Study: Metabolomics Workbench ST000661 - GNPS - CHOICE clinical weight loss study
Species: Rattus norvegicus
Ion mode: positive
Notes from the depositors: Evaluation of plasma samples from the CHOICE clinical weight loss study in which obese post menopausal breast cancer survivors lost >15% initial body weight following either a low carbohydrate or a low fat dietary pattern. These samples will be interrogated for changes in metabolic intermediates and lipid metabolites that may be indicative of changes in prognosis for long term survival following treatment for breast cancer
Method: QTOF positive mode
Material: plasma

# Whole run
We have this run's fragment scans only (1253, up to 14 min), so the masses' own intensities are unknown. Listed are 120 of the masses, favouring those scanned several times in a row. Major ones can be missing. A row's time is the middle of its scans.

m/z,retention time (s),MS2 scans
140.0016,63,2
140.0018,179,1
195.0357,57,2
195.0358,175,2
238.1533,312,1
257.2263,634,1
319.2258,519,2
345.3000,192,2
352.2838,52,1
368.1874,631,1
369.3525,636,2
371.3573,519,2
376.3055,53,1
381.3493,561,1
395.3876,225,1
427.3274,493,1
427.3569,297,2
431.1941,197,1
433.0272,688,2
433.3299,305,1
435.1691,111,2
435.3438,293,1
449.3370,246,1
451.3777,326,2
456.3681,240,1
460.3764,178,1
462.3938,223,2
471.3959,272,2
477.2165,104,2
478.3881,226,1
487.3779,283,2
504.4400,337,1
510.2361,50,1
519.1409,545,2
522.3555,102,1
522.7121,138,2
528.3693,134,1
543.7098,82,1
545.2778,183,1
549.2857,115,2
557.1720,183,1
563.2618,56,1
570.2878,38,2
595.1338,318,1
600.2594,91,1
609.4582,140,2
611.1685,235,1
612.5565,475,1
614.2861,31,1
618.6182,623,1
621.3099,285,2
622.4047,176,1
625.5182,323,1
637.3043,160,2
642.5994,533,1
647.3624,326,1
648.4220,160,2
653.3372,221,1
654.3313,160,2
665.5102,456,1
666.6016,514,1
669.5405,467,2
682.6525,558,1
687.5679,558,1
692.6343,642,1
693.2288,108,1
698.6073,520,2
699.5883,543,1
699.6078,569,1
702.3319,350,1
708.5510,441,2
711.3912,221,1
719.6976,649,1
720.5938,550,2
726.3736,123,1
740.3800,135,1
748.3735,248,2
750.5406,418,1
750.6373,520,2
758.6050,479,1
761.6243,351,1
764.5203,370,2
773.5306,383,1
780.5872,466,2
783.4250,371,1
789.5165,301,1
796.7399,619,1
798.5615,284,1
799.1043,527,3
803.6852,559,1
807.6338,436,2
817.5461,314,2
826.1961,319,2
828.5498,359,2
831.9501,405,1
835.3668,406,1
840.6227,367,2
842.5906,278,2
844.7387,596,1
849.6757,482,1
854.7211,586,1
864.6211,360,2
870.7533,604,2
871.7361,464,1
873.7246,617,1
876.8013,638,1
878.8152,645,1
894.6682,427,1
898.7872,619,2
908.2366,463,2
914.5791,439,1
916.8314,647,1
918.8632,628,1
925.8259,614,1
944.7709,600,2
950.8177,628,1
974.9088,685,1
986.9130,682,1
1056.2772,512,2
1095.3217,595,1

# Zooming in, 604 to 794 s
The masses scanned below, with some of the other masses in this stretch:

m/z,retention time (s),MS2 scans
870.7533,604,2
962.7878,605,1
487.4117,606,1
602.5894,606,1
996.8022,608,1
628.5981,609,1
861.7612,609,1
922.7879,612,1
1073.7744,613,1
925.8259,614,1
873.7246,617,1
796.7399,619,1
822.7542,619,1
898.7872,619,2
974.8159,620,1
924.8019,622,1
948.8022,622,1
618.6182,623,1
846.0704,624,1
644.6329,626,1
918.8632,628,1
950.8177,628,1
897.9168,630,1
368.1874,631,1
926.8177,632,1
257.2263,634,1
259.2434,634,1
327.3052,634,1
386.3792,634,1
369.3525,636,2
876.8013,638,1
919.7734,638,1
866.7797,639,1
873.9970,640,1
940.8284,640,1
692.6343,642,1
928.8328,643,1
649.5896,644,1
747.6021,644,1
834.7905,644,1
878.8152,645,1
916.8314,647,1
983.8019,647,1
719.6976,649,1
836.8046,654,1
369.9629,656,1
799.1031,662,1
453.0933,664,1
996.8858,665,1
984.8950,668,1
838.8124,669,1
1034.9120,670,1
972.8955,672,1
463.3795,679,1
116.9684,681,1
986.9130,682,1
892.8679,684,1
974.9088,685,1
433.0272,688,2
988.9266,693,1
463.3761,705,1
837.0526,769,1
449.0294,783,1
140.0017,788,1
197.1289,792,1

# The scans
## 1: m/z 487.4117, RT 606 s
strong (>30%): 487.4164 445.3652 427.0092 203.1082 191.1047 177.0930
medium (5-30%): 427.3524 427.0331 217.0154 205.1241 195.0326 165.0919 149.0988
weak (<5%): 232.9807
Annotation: Precursor loses C3H6 to 445.3652. Small ions: 165.0919 C10H13O2+.

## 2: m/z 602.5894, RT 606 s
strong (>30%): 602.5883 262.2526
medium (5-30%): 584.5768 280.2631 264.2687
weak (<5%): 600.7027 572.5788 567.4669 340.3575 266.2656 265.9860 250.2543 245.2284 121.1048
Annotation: Likely formula C40H77NO3 ([M+H-H2O]+, ion C40H76NO2+). Class: Fatty Acyls.
Peak formulas, by exact mass:
250.2543 C17H32N+
262.2526 C18H32N+
264.2687 C18H34N+
280.2631 C18H34NO+
340.3575 C22H46NO+
572.5788 C39H74NO+
584.5768 C40H74NO+
602.5883 C40H76NO2+ (precursor)

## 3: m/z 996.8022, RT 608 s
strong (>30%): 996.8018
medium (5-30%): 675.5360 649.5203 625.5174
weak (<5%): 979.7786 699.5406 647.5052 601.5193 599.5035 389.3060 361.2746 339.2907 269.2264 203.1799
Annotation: Lipid: TG 62:12 (C65H102O6, [M+NH4]+).
Peak formulas, by exact mass:
203.1799 C15H23+
269.2264 C20H29+
339.2907 C21H39O3+
361.2746 C23H37O3+
389.3060 C25H41O3+
599.5035 C39H67O4+
601.5193 C39H69O4+
625.5174 C41H69O4+
647.5052 C43H67O4+
649.5203 C43H69O4+
675.5360 C45H71O4+
979.7786 C65H103O6+
996.8018 C65H106NO6+ (precursor)

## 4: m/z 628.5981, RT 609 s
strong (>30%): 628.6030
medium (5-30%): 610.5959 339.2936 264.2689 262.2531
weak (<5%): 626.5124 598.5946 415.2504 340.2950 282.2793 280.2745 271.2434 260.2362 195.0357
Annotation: Likely formula C42H79NO3 ([M+H-H2O]+, ion C42H78NO2+).
Peak formulas, by exact mass:
262.2531 C18H32N+
264.2689 C18H34N+
271.2434 C20H31+
282.2793 C18H36NO+
339.2936 C24H37N+•
598.5946 C41H76NO+
610.5959 C42H76NO+
628.6030 C42H78NO2+ (precursor)

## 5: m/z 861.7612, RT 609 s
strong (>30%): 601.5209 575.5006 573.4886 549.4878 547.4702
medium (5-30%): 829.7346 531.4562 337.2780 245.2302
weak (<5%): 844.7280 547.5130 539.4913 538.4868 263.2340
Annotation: Ion formula probably C53H101N2O6+. Another ion of the same compound would help confirm this.
Peak formulas, by exact mass:
263.2340 C13H31N2O3+
549.4878 C35H65O4+
573.4886 C37H65O4+
575.5006 C32H67N2O6+
601.5209 C39H69O4+

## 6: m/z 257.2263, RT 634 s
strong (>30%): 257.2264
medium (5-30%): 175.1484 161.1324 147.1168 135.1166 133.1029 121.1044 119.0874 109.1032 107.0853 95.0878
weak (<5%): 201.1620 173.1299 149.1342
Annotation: Composition C19H29+; not identified further. This scan alone may not settle the call.

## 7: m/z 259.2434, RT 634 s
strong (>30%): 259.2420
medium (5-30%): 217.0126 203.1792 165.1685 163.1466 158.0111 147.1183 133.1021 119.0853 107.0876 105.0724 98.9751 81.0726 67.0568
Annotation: Ion formula probably C19H31+. This scan alone may not settle the call.

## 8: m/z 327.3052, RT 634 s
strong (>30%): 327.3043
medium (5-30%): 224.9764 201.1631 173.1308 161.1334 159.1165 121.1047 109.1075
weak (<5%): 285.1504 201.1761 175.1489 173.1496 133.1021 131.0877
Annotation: Small ions: 161.1334 C12H17+, 159.1165 C12H15+, 133.1021 C10H13+.

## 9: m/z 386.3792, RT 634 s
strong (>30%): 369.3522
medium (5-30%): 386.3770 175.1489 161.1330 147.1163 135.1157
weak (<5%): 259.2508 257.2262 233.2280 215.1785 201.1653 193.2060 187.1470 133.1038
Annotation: Composition C27H48N+; not identified further. Class: Steroids and steroid derivatives.
Peak formulas, by exact mass:
147.1163 C11H15+
161.1330 C12H17+
175.1489 C13H19+
257.2262 C19H29+
369.3522 C27H45+
386.3770 C27H48N+ (precursor)

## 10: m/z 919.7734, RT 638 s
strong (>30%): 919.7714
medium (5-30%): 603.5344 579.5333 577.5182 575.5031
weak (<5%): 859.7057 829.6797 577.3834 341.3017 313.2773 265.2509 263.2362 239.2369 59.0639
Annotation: Ion formula probably C58H104NaO6+.
Peak formulas, by exact mass:
239.2369 C16H31O+
265.2509 C16H34NaO+
919.7714 C58H104NaO6+ (precursor)

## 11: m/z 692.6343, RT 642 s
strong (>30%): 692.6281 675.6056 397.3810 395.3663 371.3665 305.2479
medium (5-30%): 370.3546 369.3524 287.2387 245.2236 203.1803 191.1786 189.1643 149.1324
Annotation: Small ions: 149.1324 C11H17+.

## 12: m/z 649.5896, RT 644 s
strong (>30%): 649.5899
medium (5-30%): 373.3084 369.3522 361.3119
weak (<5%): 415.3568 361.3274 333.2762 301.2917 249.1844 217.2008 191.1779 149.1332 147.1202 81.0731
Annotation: A weak lead: CE 18:2, C45H76O2, [M+H]+. This scan alone may not settle the call.
Peak formulas, by exact mass:
149.1332 C11H17+
249.1844 C16H25O2+
361.3119 C24H41O2+
369.3522 C27H45+
415.3568 C28H47O2+
649.5899 C45H77O2+ (precursor)

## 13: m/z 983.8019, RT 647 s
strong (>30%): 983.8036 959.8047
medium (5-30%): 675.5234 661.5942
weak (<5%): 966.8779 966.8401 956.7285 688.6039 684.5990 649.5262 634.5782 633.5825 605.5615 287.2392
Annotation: Ion formula probably C63H108NaO6+. Another ion of the same compound would help confirm this.

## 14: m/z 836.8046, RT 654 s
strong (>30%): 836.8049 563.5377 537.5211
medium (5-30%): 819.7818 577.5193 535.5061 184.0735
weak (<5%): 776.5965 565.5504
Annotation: Ion formula probably C53H106NO5+. This scan alone may not settle the call.

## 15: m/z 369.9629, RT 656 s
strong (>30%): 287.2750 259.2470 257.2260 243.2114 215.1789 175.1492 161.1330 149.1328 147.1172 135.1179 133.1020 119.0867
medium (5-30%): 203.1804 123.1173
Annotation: Small ions: 161.1330 C12H17+, 149.1328 C11H17+, 147.1172 C11H15+, 133.1020 C10H13+, 123.1173 C9H15+.

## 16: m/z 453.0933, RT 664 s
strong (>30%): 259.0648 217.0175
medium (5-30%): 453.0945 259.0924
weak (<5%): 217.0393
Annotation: Formula candidates: C17H22N2NaO9S+ 0.29.

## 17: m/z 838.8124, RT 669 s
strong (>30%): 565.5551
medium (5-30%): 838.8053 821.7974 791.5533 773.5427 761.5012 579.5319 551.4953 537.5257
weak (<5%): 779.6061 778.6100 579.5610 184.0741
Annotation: Ion formula probably C53H106NO5+.

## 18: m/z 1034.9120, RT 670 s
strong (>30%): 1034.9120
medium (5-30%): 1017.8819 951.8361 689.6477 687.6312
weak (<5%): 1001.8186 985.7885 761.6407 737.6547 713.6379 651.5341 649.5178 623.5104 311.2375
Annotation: Composition C67H120NO6+; not identified further. Class: Glycerolipids.
Peak formulas, by exact mass:
311.2375 C22H31O+
649.5178 C43H69O4+
651.5341 C43H71O4+
687.6312 C45H83O4+
951.8361 C62H111O6+
1017.8819 C67H117O6+
1034.9120 C67H120NO6+ (precursor)

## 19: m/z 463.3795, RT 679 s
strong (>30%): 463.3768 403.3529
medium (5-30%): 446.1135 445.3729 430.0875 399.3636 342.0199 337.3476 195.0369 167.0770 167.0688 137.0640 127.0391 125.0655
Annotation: Ion formula probably C29H51O4+. This scan alone may not settle the call.

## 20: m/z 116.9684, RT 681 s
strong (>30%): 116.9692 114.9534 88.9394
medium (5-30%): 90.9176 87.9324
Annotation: Likely inorganic or metal-containing ion.

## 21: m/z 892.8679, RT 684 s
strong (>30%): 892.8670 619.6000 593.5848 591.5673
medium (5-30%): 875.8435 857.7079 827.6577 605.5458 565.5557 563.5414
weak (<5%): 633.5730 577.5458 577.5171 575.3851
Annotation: Ion formula probably C57H114NO5+.
Peak formulas, by exact mass:
563.5414 C37H71O3+
565.5557 C37H73O3+
593.5848 C39H77O3+
619.6000 C41H79O3+
875.8435 C57H111O5+
892.8670 C57H114NO5+ (precursor)

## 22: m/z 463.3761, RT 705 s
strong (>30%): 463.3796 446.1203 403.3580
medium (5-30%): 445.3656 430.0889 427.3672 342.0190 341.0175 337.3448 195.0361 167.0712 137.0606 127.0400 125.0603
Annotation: Ion formula probably C29H51O4+. This scan alone may not settle the call.

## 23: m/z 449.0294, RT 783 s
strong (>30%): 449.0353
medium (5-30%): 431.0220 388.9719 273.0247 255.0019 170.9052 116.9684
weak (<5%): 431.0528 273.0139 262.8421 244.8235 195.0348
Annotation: Likely inorganic or metal-containing ion.

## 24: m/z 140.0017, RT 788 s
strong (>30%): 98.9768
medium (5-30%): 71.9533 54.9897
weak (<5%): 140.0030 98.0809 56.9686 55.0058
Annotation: Likely inorganic or metal-containing ion.

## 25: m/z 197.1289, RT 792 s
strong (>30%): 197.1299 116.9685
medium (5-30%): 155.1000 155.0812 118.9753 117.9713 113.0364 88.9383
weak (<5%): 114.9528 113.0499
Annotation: Ion formula probably C10H17N2O2+. Another ion of the same compound would help confirm this.

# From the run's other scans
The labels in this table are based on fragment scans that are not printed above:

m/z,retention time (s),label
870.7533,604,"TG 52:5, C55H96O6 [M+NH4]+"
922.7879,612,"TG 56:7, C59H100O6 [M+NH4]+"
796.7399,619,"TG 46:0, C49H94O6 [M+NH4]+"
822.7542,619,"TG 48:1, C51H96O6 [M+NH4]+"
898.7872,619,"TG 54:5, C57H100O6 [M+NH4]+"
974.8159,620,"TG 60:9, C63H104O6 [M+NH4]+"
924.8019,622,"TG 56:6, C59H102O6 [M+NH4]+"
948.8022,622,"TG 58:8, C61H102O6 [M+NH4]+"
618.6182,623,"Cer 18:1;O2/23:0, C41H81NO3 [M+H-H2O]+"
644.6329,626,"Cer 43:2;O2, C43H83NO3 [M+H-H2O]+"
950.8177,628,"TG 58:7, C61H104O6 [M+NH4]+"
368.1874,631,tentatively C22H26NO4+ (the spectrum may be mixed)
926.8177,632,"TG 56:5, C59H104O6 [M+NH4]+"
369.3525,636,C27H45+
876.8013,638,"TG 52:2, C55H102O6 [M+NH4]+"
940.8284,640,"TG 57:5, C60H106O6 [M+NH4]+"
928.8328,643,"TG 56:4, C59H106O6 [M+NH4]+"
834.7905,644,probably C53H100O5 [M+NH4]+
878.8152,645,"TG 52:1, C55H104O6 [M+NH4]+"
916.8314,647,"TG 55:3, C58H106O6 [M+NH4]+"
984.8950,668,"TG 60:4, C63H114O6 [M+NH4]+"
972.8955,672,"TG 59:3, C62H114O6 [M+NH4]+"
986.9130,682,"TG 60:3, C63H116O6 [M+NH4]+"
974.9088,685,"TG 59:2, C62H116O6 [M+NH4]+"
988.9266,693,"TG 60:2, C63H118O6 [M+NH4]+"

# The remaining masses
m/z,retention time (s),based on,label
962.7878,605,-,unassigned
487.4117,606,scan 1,unassigned
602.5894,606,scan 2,probably C40H77NO3 [M+H-H2O]+
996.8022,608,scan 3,"TG 62:12, C65H102O6 [M+NH4]+"
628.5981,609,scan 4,probably C42H79NO3 [M+H-H2O]+
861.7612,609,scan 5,tentatively C53H101N2O6+
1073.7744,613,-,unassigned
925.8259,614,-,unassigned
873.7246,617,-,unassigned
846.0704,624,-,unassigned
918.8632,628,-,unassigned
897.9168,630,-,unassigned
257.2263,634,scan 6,probably C19H29+
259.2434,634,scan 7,tentatively C19H31+
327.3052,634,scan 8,unassigned
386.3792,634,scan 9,C27H48N+
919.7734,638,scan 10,tentatively C58H104NaO6+
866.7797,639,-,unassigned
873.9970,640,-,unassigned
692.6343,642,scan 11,unassigned
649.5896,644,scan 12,"tentatively CE 18:2, C45H76O2 [M+H]+"
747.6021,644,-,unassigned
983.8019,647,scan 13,tentatively C63H108NaO6+
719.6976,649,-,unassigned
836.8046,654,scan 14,tentatively C53H106NO5+
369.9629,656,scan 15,unassigned
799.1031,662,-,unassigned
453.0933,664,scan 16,unassigned
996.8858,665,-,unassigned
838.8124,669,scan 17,perhaps an isotope peak of C53H106NO5+
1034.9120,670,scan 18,C67H120NO6+
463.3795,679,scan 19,tentatively C29H51O4+
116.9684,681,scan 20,probably an inorganic or metal-containing ion
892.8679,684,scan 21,tentatively C57H114NO5+
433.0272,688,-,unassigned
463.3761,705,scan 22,tentatively C29H51O4+
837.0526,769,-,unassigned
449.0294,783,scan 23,probably an inorganic or metal-containing ion
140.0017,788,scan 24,probably an inorganic or metal-containing ion
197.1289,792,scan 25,tentatively C10H17N2O2+